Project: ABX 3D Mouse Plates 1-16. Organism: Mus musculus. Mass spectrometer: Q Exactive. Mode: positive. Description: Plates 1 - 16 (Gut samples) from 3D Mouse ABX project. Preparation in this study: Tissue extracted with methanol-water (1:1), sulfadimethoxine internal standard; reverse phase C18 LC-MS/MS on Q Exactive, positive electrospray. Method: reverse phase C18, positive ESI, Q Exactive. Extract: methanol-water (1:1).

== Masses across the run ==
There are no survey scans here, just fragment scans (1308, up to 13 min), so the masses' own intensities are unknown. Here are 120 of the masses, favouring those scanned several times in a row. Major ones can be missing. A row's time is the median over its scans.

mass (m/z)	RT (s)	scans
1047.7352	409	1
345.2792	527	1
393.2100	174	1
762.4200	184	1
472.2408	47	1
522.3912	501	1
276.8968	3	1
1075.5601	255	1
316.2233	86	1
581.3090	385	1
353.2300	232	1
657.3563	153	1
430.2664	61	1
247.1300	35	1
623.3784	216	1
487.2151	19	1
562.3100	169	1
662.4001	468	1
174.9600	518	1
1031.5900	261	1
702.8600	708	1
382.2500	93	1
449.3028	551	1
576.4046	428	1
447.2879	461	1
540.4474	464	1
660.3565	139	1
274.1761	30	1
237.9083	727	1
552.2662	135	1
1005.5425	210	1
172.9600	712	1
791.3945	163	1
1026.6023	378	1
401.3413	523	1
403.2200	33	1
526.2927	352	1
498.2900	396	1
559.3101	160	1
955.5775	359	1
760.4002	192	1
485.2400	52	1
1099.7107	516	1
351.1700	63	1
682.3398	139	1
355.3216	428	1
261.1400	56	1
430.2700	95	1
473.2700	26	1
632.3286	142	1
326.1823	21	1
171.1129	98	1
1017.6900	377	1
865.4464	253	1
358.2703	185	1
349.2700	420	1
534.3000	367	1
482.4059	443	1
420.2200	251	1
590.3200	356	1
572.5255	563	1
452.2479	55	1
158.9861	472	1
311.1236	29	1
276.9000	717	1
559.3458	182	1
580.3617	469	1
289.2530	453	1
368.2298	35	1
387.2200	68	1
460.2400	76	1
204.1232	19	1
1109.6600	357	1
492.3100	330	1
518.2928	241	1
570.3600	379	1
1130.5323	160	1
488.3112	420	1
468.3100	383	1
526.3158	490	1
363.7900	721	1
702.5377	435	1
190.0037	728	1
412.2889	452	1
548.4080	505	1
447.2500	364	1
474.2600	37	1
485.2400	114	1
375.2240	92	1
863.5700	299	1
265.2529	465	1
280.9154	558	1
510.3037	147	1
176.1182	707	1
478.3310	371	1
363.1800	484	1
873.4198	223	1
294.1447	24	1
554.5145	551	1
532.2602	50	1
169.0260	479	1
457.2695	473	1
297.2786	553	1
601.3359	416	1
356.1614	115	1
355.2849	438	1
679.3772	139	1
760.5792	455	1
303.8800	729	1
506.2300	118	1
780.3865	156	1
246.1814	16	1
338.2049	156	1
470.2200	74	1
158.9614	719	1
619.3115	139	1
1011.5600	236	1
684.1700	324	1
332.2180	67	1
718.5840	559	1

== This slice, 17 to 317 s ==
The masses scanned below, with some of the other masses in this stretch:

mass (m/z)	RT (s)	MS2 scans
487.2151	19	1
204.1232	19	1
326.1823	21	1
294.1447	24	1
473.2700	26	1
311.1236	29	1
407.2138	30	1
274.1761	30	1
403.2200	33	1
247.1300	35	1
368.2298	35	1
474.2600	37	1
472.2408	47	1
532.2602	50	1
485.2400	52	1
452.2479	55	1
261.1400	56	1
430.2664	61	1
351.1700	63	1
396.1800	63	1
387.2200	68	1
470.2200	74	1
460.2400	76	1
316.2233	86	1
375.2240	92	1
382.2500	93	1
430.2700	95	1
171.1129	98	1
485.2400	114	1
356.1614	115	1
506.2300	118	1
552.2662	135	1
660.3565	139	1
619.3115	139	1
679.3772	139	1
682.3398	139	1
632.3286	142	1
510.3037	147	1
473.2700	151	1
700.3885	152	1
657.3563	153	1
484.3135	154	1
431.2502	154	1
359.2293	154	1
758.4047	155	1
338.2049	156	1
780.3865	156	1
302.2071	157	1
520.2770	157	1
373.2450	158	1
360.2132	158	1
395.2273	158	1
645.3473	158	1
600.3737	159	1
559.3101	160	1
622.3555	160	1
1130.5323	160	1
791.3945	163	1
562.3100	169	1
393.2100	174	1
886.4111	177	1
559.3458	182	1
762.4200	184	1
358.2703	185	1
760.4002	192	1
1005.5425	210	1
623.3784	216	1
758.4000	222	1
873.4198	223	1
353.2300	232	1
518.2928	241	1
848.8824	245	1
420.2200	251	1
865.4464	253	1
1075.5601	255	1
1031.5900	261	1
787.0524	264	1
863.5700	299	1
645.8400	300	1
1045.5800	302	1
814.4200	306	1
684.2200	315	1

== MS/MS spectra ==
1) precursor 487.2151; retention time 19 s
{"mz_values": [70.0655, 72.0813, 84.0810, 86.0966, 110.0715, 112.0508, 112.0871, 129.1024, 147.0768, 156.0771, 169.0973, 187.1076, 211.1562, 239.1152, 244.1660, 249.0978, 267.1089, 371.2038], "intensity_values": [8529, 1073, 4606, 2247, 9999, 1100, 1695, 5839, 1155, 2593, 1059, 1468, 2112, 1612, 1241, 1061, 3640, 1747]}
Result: Likely formula C19H30N6O9 ([M+H]+, ion C19H31N6O9+).
Peak formulas, by exact mass: m/z 70.0655 C4H8N+; m/z 72.0813 C4H10N+; m/z 84.0810 C5H10N+; m/z 86.0966 C5H12N+; m/z 110.0715 C5H8N3+; m/z 112.0508 C4H6N3O+; m/z 112.0871 C5H10N3+; m/z 147.0768 C5H11N2O3+; m/z 156.0771 C6H10N3O2+; m/z 169.0973 C8H13N2O2+; m/z 187.1076 C8H15N2O3+; m/z 211.1562 C10H19N4O+; m/z 244.1660 C11H22N3O3+
Candidates for C19H30N6O9 [M+H]+, with the chance of each: CC(O)C(NC(=O)C(NC(=O)C(CCC(=O)O)NC(=O)C(N)Cc1cnc[nH]1)C(C)O)C(=O)O (in silico) 0.11; CC(O)C(NC(=O)C(NC(=O)C(Cc1cnc[nH]1)NC(=O)C(N)CCC(=O)O)C(C)O)C(=O)O (in silico) 0.05; not listed 0.84

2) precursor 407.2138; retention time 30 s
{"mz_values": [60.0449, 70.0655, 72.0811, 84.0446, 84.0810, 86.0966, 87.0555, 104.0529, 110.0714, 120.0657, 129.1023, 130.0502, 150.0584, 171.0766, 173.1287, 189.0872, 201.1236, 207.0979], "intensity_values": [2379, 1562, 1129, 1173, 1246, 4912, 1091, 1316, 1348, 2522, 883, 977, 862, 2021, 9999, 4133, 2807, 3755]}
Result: Likely formula C16H30N4O8 ([M+H]+, ion C16H31N4O8+). Class: Polypeptides.
Peak formulas, by exact mass: m/z 60.0449 C2H6NO+; m/z 70.0655 C4H8N+; m/z 72.0811 C4H10N+; m/z 84.0446 C4H6NO+; m/z 84.0810 C5H10N+; m/z 86.0966 C5H12N+; m/z 87.0555 C3H7N2O+; m/z 110.0714 C5H8N3+; m/z 120.0657 C4H10NO3+; m/z 130.0502 C5H8NO3+; m/z 171.0766 C7H11N2O3+; m/z 173.1287 C8H17N2O2+; m/z 189.0872 C7H13N2O4+; m/z 201.1236 C9H17N2O3+; m/z 207.0979 C7H15N2O5+
Candidates for C16H30N4O8 [M+H]+, with the chance of each: CC(C)CC(NC(=O)C(N)CO)C(=O)NC(CO)C(=O)NC(C(=O)O)C(C)O (in silico) 0.12; not listed 0.88

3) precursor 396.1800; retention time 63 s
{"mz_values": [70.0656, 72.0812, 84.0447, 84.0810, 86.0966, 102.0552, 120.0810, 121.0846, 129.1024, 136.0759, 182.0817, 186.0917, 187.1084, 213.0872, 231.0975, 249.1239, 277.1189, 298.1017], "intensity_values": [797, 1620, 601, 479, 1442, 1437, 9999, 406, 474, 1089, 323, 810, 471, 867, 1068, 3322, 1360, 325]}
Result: The ion is C15H30N3O7S+. This ion alone may not settle the call.
Peak formulas, by exact mass: m/z 70.0656 C4H8N+; m/z 72.0812 C4H10N+; m/z 84.0447 C4H6NO+; m/z 84.0810 C5H10N+; m/z 86.0966 C5H12N+; m/z 102.0552 C4H8NO2+; m/z 120.0810 C8H10N+; m/z 136.0759 C8H10NO+; m/z 186.0917 C12H12NO+; m/z 187.1084 C8H15N2O3+; m/z 213.0872 C9H13N2O4+; m/z 231.0975 C9H15N2O5+; m/z 249.1239 C13H17N2O3+; m/z 277.1189 C14H17N2O4+

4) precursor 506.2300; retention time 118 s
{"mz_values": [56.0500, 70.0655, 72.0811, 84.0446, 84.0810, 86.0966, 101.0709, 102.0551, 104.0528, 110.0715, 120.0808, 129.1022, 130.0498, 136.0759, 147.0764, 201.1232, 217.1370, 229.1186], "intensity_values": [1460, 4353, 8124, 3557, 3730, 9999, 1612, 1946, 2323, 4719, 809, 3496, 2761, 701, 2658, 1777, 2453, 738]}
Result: Ion formula probably C20H36N5O8S+. This ion alone may not settle the call.
Peak formulas, by exact mass: m/z 56.0500 C3H6N+; m/z 70.0655 C4H8N+; m/z 72.0811 C4H10N+; m/z 84.0446 C4H6NO+; m/z 84.0810 C5H10N+; m/z 86.0966 C5H12N+; m/z 101.0709 C4H9N2O+; m/z 102.0551 C4H8NO2+; m/z 104.0528 C4H10NS+; m/z 110.0715 C5H8N3+; m/z 120.0808 C8H10N+; m/z 130.0498 C5H8NO3+; m/z 136.0759 C8H10NO+; m/z 147.0764 C5H11N2O3+; m/z 201.1232 C9H17N2O3+; m/z 217.1370 C10H21N2OS+; m/z 229.1186 C10H17N2O4+

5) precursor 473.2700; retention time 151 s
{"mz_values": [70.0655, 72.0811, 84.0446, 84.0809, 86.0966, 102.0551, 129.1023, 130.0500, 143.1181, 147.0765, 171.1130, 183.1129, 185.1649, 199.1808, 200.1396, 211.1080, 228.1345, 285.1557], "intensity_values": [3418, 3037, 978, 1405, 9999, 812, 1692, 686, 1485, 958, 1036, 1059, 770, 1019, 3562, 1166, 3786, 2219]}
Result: Fragments with one fitting formula: 171.1130 C8H15N2O2+, 147.0765 C5H11N2O3+, 143.1181 C7H15N2O+, 130.0500 C5H8NO3+, 102.0551 C4H8NO2+, 86.0966 C5H12N+, 84.0809 C5H10N+, 84.0446 C4H6NO+, 72.0811 C4H10N+, 70.0655 C4H8N+.

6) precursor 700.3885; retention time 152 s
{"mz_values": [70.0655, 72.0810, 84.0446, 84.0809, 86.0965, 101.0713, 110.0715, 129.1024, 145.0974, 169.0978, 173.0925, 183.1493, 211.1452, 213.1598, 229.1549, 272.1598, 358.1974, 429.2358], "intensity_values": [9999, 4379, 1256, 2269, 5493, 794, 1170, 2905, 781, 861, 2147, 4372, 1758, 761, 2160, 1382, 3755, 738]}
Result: Likely formula C31H53N7O11 ([M+H]+, ion C31H54N7O11+).
Peak formulas, by exact mass: m/z 70.0655 C4H8N+; m/z 72.0810 C4H10N+; m/z 84.0446 C4H6NO+; m/z 84.0809 C5H10N+; m/z 86.0965 C5H12N+; m/z 101.0713 C4H9N2O+; m/z 110.0715 C5H8N3+; m/z 145.0974 C6H13N2O2+; m/z 169.0978 C8H13N2O2+; m/z 173.0925 C7H13N2O3+; m/z 183.1493 C10H19N2O+; m/z 211.1452 C11H19N2O2+; m/z 213.1598 C11H21N2O2+; m/z 229.1549 C11H21N2O3+; m/z 429.2358 C19H33N4O7+
Candidates for C31H53N7O11 [M+H]+, with the chance of each: CC(C)CC(NC(=O)C1CCCN1C(=O)C(C)NC(=O)C(NC(=O)C(C)NC(=O)C(N)C(C)O)C(C)C)C(=O)NC(CCC(=O)O)C(=O)O (in silico) 0.13; not listed 0.87

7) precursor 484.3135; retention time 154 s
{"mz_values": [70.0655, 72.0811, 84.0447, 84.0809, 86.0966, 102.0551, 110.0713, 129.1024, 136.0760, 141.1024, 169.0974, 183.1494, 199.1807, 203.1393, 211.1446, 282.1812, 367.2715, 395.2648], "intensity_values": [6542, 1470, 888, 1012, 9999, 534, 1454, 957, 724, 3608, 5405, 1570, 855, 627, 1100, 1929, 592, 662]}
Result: Likely formula C23H41N5O6 ([M+H]+, ion C23H42N5O6+).
Peak formulas, by exact mass: m/z 70.0655 C4H8N+; m/z 72.0811 C4H10N+; m/z 84.0447 C4H6NO+; m/z 84.0809 C5H10N+; m/z 86.0966 C5H12N+; m/z 102.0551 C4H8NO2+; m/z 110.0713 C5H8N3+; m/z 136.0760 C8H10NO+; m/z 141.1024 C7H13N2O+; m/z 169.0974 C8H13N2O2+; m/z 183.1494 C10H19N2O+; m/z 199.1807 C11H23N2O+; m/z 203.1393 C9H19N2O3+; m/z 211.1446 C11H19N2O2+; m/z 282.1812 C14H24N3O3+; m/z 367.2715 C19H35N4O3+; m/z 395.2648 C20H35N4O4+ (loss of C3H7NO2)
Candidates for C23H41N5O6 [M+H]+, with the chance of each: CCC(C)C(NC(=O)C(C)NC(=O)C1CCCN1)C(=O)NC(C(=O)NC(C)C(=O)O)C(C)CC (in silico) 0.12; CC(C)CC(N)C(=O)N1CCCC1C(=O)NC(C)C(=O)NC(CC(C)C)C(=O)NC(C)C(=O)O (in silico) 0.03; not listed 0.85

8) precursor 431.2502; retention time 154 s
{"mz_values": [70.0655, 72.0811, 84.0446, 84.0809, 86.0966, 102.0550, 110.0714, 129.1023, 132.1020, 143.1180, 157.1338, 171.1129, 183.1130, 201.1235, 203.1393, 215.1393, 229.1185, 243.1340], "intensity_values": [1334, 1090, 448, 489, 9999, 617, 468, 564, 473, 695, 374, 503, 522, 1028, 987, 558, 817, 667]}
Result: [M+H]+ of C19H34N4O7; a weak lead is CCC(C)C(N)C(=O)NC(C)C(=O)NC(C(=O)NC(CCC(=O)O)C(=O)O)C(C)C or something close to it.
Peak formulas, by exact mass: m/z 70.0655 C4H8N+; m/z 72.0811 C4H10N+; m/z 84.0446 C4H6NO+; m/z 84.0809 C5H10N+; m/z 86.0966 C5H12N+; m/z 102.0550 C4H8NO2+; m/z 110.0714 C5H8N3+; m/z 132.1020 C6H14NO2+; m/z 143.1180 C7H15N2O+; m/z 171.1129 C8H15N2O2+; m/z 183.1130 C9H15N2O2+; m/z 201.1235 C9H17N2O3+; m/z 203.1393 C9H19N2O3+; m/z 215.1393 C10H19N2O3+; m/z 229.1185 C10H17N2O4+; m/z 243.1340 C11H19N2O4+

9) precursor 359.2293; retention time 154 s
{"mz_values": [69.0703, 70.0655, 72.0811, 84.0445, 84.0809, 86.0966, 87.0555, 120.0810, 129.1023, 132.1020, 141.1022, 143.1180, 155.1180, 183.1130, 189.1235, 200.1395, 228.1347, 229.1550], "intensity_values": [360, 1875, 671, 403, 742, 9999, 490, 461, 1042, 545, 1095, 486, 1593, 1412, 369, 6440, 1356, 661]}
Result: [M+H]+ of C16H30N4O5; a weak lead is Asn-Leu-Ile, CCC(C)C(NC(=O)C(CC(C)C)NC(=O)C(N)CC(N)=O)C(=O)O or something close to it.
Peak formulas, by exact mass: m/z 70.0655 C4H8N+; m/z 72.0811 C4H10N+; m/z 84.0445 C4H6NO+; m/z 84.0809 C5H10N+; m/z 86.0966 C5H12N+; m/z 87.0555 C3H7N2O+; m/z 120.0810 C8H10N+; m/z 132.1020 C6H14NO2+; m/z 141.1022 C7H13N2O+; m/z 143.1180 C7H15N2O+; m/z 155.1180 C8H15N2O+; m/z 183.1130 C9H15N2O2+; m/z 200.1395 C9H18N3O2+; m/z 228.1347 C10H18N3O3+; m/z 229.1550 C11H21N2O3+

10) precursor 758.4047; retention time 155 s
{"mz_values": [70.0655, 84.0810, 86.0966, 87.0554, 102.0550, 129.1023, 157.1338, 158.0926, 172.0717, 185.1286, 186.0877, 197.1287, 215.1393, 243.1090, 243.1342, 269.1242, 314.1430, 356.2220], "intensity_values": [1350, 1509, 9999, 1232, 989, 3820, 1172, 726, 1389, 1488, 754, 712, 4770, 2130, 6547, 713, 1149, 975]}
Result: Likely formula C32H55N9O12 ([M+H]+, ion C32H56N9O12+).
Peak formulas, by exact mass: m/z 70.0655 C4H8N+; m/z 84.0810 C5H10N+; m/z 86.0966 C5H12N+; m/z 87.0554 C3H7N2O+; m/z 102.0550 C4H8NO2+; m/z 157.1338 C8H17N2O+; m/z 158.0926 C6H12N3O2+; m/z 172.0717 C6H10N3O3+; m/z 185.1286 C9H17N2O2+; m/z 186.0877 C7H12N3O3+; m/z 197.1287 C10H17N2O2+; m/z 215.1393 C10H19N2O3+; m/z 243.1342 C11H19N2O4+; m/z 314.1430 C7H20N7O7+; m/z 356.2220 C22H30NO3+

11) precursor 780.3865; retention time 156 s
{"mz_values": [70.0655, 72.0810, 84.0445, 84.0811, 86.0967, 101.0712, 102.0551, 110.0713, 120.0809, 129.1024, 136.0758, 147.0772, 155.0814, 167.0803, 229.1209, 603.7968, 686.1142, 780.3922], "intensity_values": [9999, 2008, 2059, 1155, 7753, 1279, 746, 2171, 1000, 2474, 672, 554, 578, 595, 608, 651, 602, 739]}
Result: Comes out with scan 10, and together they fit one molecule, C32H55N9O12, as [M+H]+ there and [M+Na]+ here. The ion is then C32H55N9NaO12+.
Peak formulas, by exact mass: m/z 70.0655 C4H8N+; m/z 72.0810 C4H10N+; m/z 84.0445 C4H6NO+; m/z 84.0811 C5H10N+; m/z 86.0967 C5H12N+; m/z 101.0712 C4H9N2O+; m/z 102.0551 C4H8NO2+; m/z 110.0713 C5H8N3+; m/z 120.0809 C8H10N+; m/z 136.0758 C8H10NO+; m/z 147.0772 C5H11N2O3+; m/z 155.0814 C7H11N2O2+; m/z 780.3922 C32H55N9NaO12+ precursor

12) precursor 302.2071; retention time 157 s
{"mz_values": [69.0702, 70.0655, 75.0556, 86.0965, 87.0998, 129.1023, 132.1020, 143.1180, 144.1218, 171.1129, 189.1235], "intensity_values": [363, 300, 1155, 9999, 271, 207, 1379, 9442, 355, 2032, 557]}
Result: Likely formula C14H27N3O4 ([M+H]+, ion C14H28N3O4+).
Peak formulas, by exact mass: m/z 75.0556 C2H7N2O+; m/z 86.0965 C5H12N+; m/z 132.1020 C6H14NO2+; m/z 143.1180 C7H15N2O+; m/z 171.1129 C8H15N2O2+; m/z 189.1235 C8H17N2O3+
Candidates for C14H27N3O4 [M+H]+, with the chance of each: Gly-Ile-Ile, CCC(C)C(NC(=O)C(NC(=O)CN)C(C)CC)C(=O)O 0.17; Gly-Leu-Ile, CCC(C)C(NC(=O)C(CC(C)C)NC(=O)CN)C(=O)O 0.05; Gly-Ile-Leu, CCC(C)C(NC(=O)CN)C(=O)NC(CC(C)C)C(=O)O 0.04; not listed 0.74

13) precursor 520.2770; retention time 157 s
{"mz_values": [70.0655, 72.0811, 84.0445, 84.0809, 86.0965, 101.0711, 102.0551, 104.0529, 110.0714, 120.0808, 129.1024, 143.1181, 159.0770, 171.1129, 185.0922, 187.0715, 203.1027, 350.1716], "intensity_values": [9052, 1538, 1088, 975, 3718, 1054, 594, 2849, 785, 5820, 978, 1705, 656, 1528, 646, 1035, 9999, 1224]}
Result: Likely formula C25H37N5O7 ([M+H]+, ion C25H38N5O7+).
Peak formulas, by exact mass: m/z 70.0655 C4H8N+; m/z 72.0811 C4H10N+; m/z 84.0445 C4H6NO+; m/z 84.0809 C5H10N+; m/z 86.0965 C5H12N+; m/z 101.0711 C4H9N2O+; m/z 102.0551 C4H8NO2+; m/z 110.0714 C5H8N3+; m/z 120.0808 C8H10N+; m/z 143.1181 C7H15N2O+; m/z 159.0770 C6H11N2O3+; m/z 171.1129 C8H15N2O2+; m/z 185.0922 C8H13N2O3+; m/z 187.0715 C7H11N2O4+; m/z 203.1027 C8H15N2O4+; m/z 350.1716 C17H24N3O5+

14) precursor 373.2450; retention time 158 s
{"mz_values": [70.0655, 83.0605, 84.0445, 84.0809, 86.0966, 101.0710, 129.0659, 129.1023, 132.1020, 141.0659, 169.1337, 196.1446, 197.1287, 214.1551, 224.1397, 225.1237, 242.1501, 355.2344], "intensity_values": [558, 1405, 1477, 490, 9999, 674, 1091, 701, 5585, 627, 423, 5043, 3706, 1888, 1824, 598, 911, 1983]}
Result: Likely formula C17H32N4O5 ([M+H]+, ion C17H33N4O5+).
Peak formulas, by exact mass: m/z 70.0655 C4H8N+; m/z 83.0605 C4H7N2+; m/z 84.0445 C4H6NO+; m/z 84.0809 C5H10N+; m/z 86.0966 C5H12N+; m/z 101.0710 C4H9N2O+; m/z 129.0659 C5H9N2O2+; m/z 132.1020 C6H14NO2+; m/z 141.0659 C6H9N2O2+; m/z 169.1337 C9H17N2O+; m/z 196.1446 C10H18N3O+; m/z 197.1287 C10H17N2O2+; m/z 214.1551 C10H20N3O2+; m/z 224.1397 C11H18N3O2+; m/z 225.1237 C11H17N2O3+; m/z 242.1501 C11H20N3O3+; m/z 355.2344 C17H31N4O4+ (loss of H2O)
Candidates for C17H32N4O5 [M+H]+, with the chance of each: Gln-Ile-Leu, CCC(C)C(NC(=O)C(N)CCC(N)=O)C(=O)NC(CC(C)C)C(=O)O 0.08; Gln-Leu-Ile, CCC(C)C(NC(=O)C(CC(C)C)NC(=O)C(N)CCC(N)=O)C(=O)O 0.05; Gln-Leu-Leu, CC(C)CC(NC(=O)C(CC(C)C)NC(=O)C(N)CCC(N)=O)C(=O)O 0.05; not listed 0.82

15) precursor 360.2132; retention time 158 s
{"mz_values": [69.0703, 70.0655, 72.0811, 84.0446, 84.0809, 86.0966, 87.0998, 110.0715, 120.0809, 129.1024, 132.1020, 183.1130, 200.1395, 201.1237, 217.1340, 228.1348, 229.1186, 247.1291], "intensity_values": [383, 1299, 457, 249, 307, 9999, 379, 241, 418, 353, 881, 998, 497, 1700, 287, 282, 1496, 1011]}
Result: Likely formula C16H29N3O6 ([M+H]+, ion C16H30N3O6+).
Peak formulas, by exact mass: m/z 70.0655 C4H8N+; m/z 72.0811 C4H10N+; m/z 86.0966 C5H12N+; m/z 120.0809 C8H10N+; m/z 132.1020 C6H14NO2+; m/z 183.1130 C9H15N2O2+; m/z 200.1395 C9H18N3O2+; m/z 201.1237 C9H17N2O3+; m/z 229.1186 C10H17N2O4+; m/z 247.1291 C10H19N2O5+
Candidates for C16H29N3O6 [M+H]+, with the chance of each: Ile-Asp-Ile, CCC(C)C(N)C(=O)NC(CC(=O)O)C(=O)NC(C(=O)O)C(C)CC 0.13; Leu-Asp-Ile, CCC(C)C(NC(=O)C(CC(=O)O)NC(=O)C(N)CC(C)C)C(=O)O 0.08; Ile-Asp-Leu, CCC(C)C(N)C(=O)NC(CC(=O)O)C(=O)NC(CC(C)C)C(=O)O 0.06; Leu-Asp-Leu, CC(C)CC(N)C(=O)NC(CC(=O)O)C(=O)NC(CC(C)C)C(=O)O 0.06; not listed 0.67

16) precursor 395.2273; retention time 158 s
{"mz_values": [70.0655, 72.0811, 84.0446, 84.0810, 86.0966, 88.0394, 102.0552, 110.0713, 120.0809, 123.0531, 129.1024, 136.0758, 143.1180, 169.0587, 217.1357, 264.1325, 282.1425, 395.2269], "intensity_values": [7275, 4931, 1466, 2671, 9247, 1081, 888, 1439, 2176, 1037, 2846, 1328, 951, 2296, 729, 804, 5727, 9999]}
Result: Comes out with scan 14, and the two masses fit one molecule, C17H32N4O5, as [M+H]+ there and [M+Na]+ here. The ion is then C17H32N4NaO5+.
Peak formulas, by exact mass: m/z 70.0655 C4H8N+; m/z 72.0811 C4H10N+; m/z 84.0446 C4H6NO+; m/z 84.0810 C5H10N+; m/z 86.0966 C5H12N+; m/z 88.0394 C3H6NO2+; m/z 102.0552 C4H8NO2+; m/z 110.0713 C5H8N3+; m/z 120.0809 C8H10N+; m/z 123.0531 C4H8N2NaO+; m/z 136.0758 C8H10NO+; m/z 143.1180 C7H15N2O+; m/z 169.0587 C5H10N2NaO3+; m/z 264.1325 C11H19N3NaO3+; m/z 282.1425 C11H21N3NaO4+; m/z 395.2269 C17H32N4NaO5+ precursor

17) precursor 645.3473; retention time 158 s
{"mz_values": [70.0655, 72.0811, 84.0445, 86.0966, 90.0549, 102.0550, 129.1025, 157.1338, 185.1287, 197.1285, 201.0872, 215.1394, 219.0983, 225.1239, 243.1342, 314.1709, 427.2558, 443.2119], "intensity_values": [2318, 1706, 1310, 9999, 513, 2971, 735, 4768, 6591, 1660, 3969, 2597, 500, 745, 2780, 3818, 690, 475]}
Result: Likely formula C28H48N6O11 ([M+H]+, ion C28H49N6O11+).
Peak formulas, by exact mass: m/z 70.0655 C4H8N+; m/z 72.0811 C4H10N+; m/z 84.0445 C4H6NO+; m/z 86.0966 C5H12N+; m/z 90.0549 C3H8NO2+; m/z 102.0550 C4H8NO2+; m/z 157.1338 C8H17N2O+; m/z 185.1287 C9H17N2O2+; m/z 197.1285 C10H17N2O2+; m/z 201.0872 C8H13N2O4+; m/z 215.1394 C10H19N2O3+; m/z 225.1239 C11H17N2O3+; m/z 243.1342 C11H19N2O4+; m/z 314.1709 C14H24N3O5+

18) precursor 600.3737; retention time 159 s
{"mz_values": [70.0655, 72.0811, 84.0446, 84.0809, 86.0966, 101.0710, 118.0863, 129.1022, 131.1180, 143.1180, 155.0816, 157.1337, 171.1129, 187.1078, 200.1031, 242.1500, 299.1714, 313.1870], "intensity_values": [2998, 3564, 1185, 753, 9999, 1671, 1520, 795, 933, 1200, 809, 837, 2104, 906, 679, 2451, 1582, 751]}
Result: Likely formula C27H49N7O8 ([M+H]+, ion C27H50N7O8+).
Peak formulas, by exact mass: m/z 70.0655 C4H8N+; m/z 72.0811 C4H10N+; m/z 84.0446 C4H6NO+; m/z 84.0809 C5H10N+; m/z 86.0966 C5H12N+; m/z 101.0710 C4H9N2O+; m/z 118.0863 C5H12NO2+; m/z 131.1180 C6H15N2O+; m/z 143.1180 C7H15N2O+; m/z 155.0816 C7H11N2O2+; m/z 157.1337 C8H17N2O+; m/z 171.1129 C8H15N2O2+; m/z 187.1078 C8H15N2O3+; m/z 200.1031 C8H14N3O3+; m/z 242.1500 C11H20N3O3+

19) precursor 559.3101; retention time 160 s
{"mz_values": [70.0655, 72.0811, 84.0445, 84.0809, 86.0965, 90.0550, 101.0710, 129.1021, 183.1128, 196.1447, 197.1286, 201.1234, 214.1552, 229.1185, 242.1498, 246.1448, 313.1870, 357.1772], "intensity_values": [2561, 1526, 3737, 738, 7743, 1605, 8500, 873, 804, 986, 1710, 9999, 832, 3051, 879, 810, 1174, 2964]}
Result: Likely formula C24H42N6O9 ([M+H]+, ion C24H43N6O9+).
Peak formulas, by exact mass: m/z 70.0655 C4H8N+; m/z 72.0811 C4H10N+; m/z 84.0445 C4H6NO+; m/z 84.0809 C5H10N+; m/z 86.0965 C5H12N+; m/z 90.0550 C3H8NO2+; m/z 101.0710 C4H9N2O+; m/z 183.1128 C9H15N2O2+; m/z 196.1447 C10H18N3O+; m/z 197.1286 C10H17N2O2+; m/z 201.1234 C9H17N2O3+; m/z 214.1552 C10H20N3O2+; m/z 229.1185 C10H17N2O4+; m/z 242.1498 C11H20N3O3+; m/z 246.1448 C10H20N3O4+; m/z 357.1772 C15H25N4O6+
Candidates for C24H42N6O9 [M+H]+, with the chance of each: CC(C)CC(NC(=O)C(N)CC(=O)O)C(=O)NC(CCC(N)=O)C(=O)NC(CC(C)C)C(=O)NC(C)C(=O)O (in silico) 0.10; not listed 0.90

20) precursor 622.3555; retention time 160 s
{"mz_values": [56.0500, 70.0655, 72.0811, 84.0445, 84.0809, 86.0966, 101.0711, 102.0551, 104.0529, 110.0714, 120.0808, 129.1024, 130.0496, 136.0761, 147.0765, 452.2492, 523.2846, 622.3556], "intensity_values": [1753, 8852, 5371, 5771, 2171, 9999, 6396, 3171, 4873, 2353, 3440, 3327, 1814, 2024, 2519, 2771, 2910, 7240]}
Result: Elutes with scan 18, and together they fit one molecule, C27H49N7O8, as [M+H]+ there and [M+Na]+ here. From this scan alone: Ranked ion formulas (unconfirmed): C28H52N3O12+ 0.54. If C28H52N3O12+: fragments: 523.2846 C23H43N2O11+, 452.2492 C20H38NO10+, 147.0765 C5H11N2O3+, 136.0761 C8H10NO+, 130.0496 C5H8NO3+, 120.0808 C8H10N+, 110.0714 C5H8N3+, 102.0551 C4H8NO2+, 101.0711 C4H9N2O+, 86.0966 C5H12N+, 84.0809 C5H10N+, 84.0445 C4H6NO+, 72.0811 C4H10N+, 70.0655 C4H8N+, 56.0500 C3H6N+.

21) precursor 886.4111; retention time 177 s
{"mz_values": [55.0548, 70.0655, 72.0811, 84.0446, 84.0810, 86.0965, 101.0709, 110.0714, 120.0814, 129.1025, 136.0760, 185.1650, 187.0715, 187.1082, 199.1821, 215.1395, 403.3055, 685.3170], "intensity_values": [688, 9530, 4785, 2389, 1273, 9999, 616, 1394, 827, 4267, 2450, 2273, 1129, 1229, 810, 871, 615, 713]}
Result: Fragments with one fitting formula: 136.0760 C8H10NO+, 120.0814 C8H10N+, 110.0714 C5H8N3+, 101.0709 C4H9N2O+, 86.0965 C5H12N+, 84.0810 C5H10N+, 84.0446 C4H6NO+, 72.0811 C4H10N+, 70.0655 C4H8N+, 55.0548 C4H7+.

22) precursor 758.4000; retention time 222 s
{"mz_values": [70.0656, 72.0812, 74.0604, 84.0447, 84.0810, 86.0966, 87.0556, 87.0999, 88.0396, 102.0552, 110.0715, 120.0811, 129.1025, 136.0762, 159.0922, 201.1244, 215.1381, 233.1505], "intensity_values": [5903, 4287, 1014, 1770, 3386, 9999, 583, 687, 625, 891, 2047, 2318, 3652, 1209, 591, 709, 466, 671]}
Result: Fragments with one fitting formula: 159.0922 C10H11N2+, 136.0762 C8H10NO+, 120.0811 C8H10N+, 110.0715 C5H8N3+, 102.0552 C4H8NO2+, 88.0396 C3H6NO2+, 87.0556 C3H7N2O+, 86.0966 C5H12N+, 84.0810 C5H10N+, 84.0447 C4H6NO+, 74.0604 C3H8NO+, 72.0812 C4H10N+, 70.0656 C4H8N+.

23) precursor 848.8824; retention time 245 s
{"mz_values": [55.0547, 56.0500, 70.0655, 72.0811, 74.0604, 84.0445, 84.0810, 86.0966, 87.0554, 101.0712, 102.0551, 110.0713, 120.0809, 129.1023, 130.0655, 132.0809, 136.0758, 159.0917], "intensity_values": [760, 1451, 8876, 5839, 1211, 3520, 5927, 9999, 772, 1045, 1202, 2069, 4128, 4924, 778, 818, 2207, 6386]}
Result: Fragments with one fitting formula: 159.0917 C10H11N2+, 136.0758 C8H10NO+, 132.0809 C9H10N+, 130.0655 C9H8N+, 120.0809 C8H10N+, 110.0713 C5H8N3+, 102.0551 C4H8NO2+, 101.0712 C4H9N2O+, 87.0554 C3H7N2O+, 86.0966 C5H12N+, 84.0810 C5H10N+, 84.0445 C4H6NO+, 74.0604 C3H8NO+, 72.0811 C4H10N+, 70.0655 C4H8N+, 56.0500 C3H6N+, 55.0547 C4H7+.

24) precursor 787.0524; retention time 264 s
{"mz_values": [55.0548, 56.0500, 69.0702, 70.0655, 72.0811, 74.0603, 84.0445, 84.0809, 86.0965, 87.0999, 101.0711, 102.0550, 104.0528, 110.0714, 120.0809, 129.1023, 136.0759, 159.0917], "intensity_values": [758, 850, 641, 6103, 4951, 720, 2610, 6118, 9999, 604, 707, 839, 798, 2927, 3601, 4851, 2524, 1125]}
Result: Fragments with one fitting formula: 159.0917 C10H11N2+, 136.0759 C8H10NO+, 120.0809 C8H10N+, 110.0714 C5H8N3+, 102.0550 C4H8NO2+, 101.0711 C4H9N2O+, 86.0965 C5H12N+, 84.0809 C5H10N+, 84.0445 C4H6NO+, 74.0603 C3H8NO+, 72.0811 C4H10N+, 70.0655 C4H8N+, 69.0702 C5H9+, 56.0500 C3H6N+, 55.0548 C4H7+.

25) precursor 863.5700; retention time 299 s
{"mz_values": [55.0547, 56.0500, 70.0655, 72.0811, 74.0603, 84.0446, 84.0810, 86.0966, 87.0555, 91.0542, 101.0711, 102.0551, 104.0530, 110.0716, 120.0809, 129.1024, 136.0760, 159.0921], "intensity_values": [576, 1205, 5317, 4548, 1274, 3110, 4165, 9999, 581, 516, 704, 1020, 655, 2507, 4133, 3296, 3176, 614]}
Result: Fragments with one fitting formula: 159.0921 C10H11N2+, 136.0760 C8H10NO+, 120.0809 C8H10N+, 110.0716 C5H8N3+, 102.0551 C4H8NO2+, 101.0711 C4H9N2O+, 91.0542 C7H7+, 87.0555 C3H7N2O+, 86.0966 C5H12N+, 84.0810 C5H10N+, 84.0446 C4H6NO+, 74.0603 C3H8NO+, 72.0811 C4H10N+, 70.0655 C4H8N+, 56.0500 C3H6N+, 55.0547 C4H7+.

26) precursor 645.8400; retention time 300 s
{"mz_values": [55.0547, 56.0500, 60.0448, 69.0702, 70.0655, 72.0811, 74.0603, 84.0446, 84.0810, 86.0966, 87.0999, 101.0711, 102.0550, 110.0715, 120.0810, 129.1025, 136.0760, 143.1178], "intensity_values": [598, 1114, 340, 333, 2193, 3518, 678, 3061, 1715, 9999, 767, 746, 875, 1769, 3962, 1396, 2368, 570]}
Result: Fragments with one fitting formula: 136.0760 C8H10NO+, 120.0810 C8H10N+, 110.0715 C5H8N3+, 102.0550 C4H8NO2+, 101.0711 C4H9N2O+, 86.0966 C5H12N+, 84.0810 C5H10N+, 84.0446 C4H6NO+, 74.0603 C3H8NO+, 72.0811 C4H10N+, 70.0655 C4H8N+, 56.0500 C3H6N+, 55.0547 C4H7+.

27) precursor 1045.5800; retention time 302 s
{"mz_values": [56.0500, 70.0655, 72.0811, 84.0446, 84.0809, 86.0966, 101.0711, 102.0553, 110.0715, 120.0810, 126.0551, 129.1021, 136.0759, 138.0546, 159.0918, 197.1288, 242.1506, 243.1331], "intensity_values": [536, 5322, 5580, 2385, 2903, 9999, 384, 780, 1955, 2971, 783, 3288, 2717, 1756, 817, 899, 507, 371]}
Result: Fragments with one fitting formula: 159.0918 C10H11N2+, 136.0759 C8H10NO+, 126.0551 C6H8NO2+, 120.0810 C8H10N+, 110.0715 C5H8N3+, 102.0553 C4H8NO2+, 86.0966 C5H12N+, 84.0809 C5H10N+, 84.0446 C4H6NO+, 72.0811 C4H10N+, 70.0655 C4H8N+, 56.0500 C3H6N+.

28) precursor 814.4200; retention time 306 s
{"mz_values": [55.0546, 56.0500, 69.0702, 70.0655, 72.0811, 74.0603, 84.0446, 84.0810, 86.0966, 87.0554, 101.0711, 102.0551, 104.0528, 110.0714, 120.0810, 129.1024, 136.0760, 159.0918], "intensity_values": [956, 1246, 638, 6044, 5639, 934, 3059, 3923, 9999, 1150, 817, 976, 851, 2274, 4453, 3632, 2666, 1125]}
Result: Fragments with one fitting formula: 159.0918 C10H11N2+, 136.0760 C8H10NO+, 120.0810 C8H10N+, 110.0714 C5H8N3+, 102.0551 C4H8NO2+, 101.0711 C4H9N2O+, 87.0554 C3H7N2O+, 86.0966 C5H12N+, 84.0810 C5H10N+, 84.0446 C4H6NO+, 74.0603 C3H8NO+, 72.0811 C4H10N+, 70.0655 C4H8N+, 69.0702 C5H9+, 56.0500 C3H6N+, 55.0546 C4H7+.

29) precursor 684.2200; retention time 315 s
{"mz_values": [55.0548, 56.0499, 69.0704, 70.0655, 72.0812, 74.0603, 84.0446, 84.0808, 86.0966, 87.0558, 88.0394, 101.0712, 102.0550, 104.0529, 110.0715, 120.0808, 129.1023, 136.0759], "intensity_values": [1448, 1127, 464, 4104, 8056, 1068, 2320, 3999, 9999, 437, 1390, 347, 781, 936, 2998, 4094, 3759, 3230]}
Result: Ranked ion formulas (unconfirmed): C36H34N3O11+ 0.10. Fragments with one fitting formula: 136.0759 C8H10NO+, 120.0808 C8H10N+, 110.0715 C5H8N3+, 102.0550 C4H8NO2+, 88.0394 C3H6NO2+, 86.0966 C5H12N+, 84.0808 C5H10N+, 84.0446 C4H6NO+, 74.0603 C3H8NO+, 72.0812 C4H10N+, 70.0655 C4H8N+, 56.0499 C3H6N+, 55.0548 C4H7+.

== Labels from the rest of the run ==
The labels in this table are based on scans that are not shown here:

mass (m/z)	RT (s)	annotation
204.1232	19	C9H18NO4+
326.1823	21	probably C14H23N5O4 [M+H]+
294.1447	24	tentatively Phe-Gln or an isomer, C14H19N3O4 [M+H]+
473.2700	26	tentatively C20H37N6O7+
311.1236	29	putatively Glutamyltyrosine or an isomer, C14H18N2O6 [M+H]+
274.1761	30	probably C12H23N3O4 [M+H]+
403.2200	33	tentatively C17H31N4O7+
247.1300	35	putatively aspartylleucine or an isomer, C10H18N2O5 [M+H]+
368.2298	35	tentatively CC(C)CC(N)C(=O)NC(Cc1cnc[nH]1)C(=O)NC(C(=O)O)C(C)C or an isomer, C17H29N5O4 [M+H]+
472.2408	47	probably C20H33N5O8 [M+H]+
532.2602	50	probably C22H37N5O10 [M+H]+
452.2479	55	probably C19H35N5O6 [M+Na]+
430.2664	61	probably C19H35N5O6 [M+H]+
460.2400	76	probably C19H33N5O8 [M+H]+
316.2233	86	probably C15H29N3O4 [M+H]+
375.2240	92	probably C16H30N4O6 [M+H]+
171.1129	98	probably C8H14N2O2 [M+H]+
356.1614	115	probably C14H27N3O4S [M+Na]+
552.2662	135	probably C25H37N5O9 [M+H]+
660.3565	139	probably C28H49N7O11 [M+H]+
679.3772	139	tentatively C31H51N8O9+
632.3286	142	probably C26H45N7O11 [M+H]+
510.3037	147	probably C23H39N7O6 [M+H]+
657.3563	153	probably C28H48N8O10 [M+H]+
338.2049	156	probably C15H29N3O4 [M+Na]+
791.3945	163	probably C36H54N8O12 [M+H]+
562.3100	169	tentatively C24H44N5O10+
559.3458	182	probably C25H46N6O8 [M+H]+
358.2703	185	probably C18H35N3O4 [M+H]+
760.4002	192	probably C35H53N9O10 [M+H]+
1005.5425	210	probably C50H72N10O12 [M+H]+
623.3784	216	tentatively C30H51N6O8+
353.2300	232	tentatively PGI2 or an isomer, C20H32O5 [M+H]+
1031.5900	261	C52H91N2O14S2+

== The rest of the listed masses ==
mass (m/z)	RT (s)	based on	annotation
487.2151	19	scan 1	probably C19H30N6O9 [M+H]+
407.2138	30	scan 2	probably C16H30N4O8 [M+H]+
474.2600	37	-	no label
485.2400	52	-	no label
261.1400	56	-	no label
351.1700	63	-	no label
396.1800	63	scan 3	probably C15H30N3O7S+
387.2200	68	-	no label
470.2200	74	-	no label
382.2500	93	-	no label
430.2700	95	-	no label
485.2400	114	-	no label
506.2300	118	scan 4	tentatively C20H36N5O8S+
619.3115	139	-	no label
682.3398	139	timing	probably [M+Na]+ of the molecule that gives 660.3565 (C28H49N7O11)
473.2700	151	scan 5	no label
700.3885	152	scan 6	probably C31H53N7O11 [M+H]+
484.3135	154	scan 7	probably C23H41N5O6 [M+H]+
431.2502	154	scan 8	tentatively CCC(C)C(N)C(=O)NC(C)C(=O)NC(C(=O)NC(CCC(=O)O)C(=O)O)C(C)C or an isomer, C19H34N4O7 [M+H]+
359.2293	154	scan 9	tentatively Asn-Leu-Ile or an isomer, C16H30N4O5 [M+H]+
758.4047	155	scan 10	probably C32H55N9O12 [M+H]+
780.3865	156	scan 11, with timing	probably [M+Na]+ of the molecule that gives 758.4047 (C32H55N9O12)
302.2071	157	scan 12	probably C14H27N3O4 [M+H]+
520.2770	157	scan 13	probably C25H37N5O7 [M+H]+
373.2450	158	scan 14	probably C17H32N4O5 [M+H]+
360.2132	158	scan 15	probably C16H29N3O6 [M+H]+
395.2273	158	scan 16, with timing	probably [M+Na]+ of the molecule that gives 373.2450 (C17H32N4O5)
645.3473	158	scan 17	probably C28H48N6O11 [M+H]+
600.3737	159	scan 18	probably C27H49N7O8 [M+H]+
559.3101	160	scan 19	probably C24H42N6O9 [M+H]+
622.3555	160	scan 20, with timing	probably [M+Na]+ of the molecule that gives 600.3737 (C27H49N7O8)
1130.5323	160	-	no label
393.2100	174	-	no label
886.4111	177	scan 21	no label
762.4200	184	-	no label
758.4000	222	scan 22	no label
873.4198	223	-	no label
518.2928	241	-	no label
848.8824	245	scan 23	no label
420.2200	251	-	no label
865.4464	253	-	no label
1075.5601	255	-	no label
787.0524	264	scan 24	no label
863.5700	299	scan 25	no label
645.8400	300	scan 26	no label
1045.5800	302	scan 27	no label
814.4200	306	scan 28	no label
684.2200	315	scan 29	no label

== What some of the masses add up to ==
- At 139 s, 2 masses probably come from one molecule, C28H49N7O11: 660.3565 [M+H]+ and 682.3398 [M+Na]+.
- At 155 s, 2 masses probably come from one molecule, C32H55N9O12: 758.4047 [M+H]+ and 780.3865 [M+Na]+.
- At 158 s, 2 masses probably come from one molecule, C17H32N4O5: 373.2450 [M+H]+ and 395.2273 [M+Na]+.
- At 159 s, 2 masses probably come from one molecule, C27H49N7O8: 600.3737 [M+H]+ and 622.3555 [M+Na]+.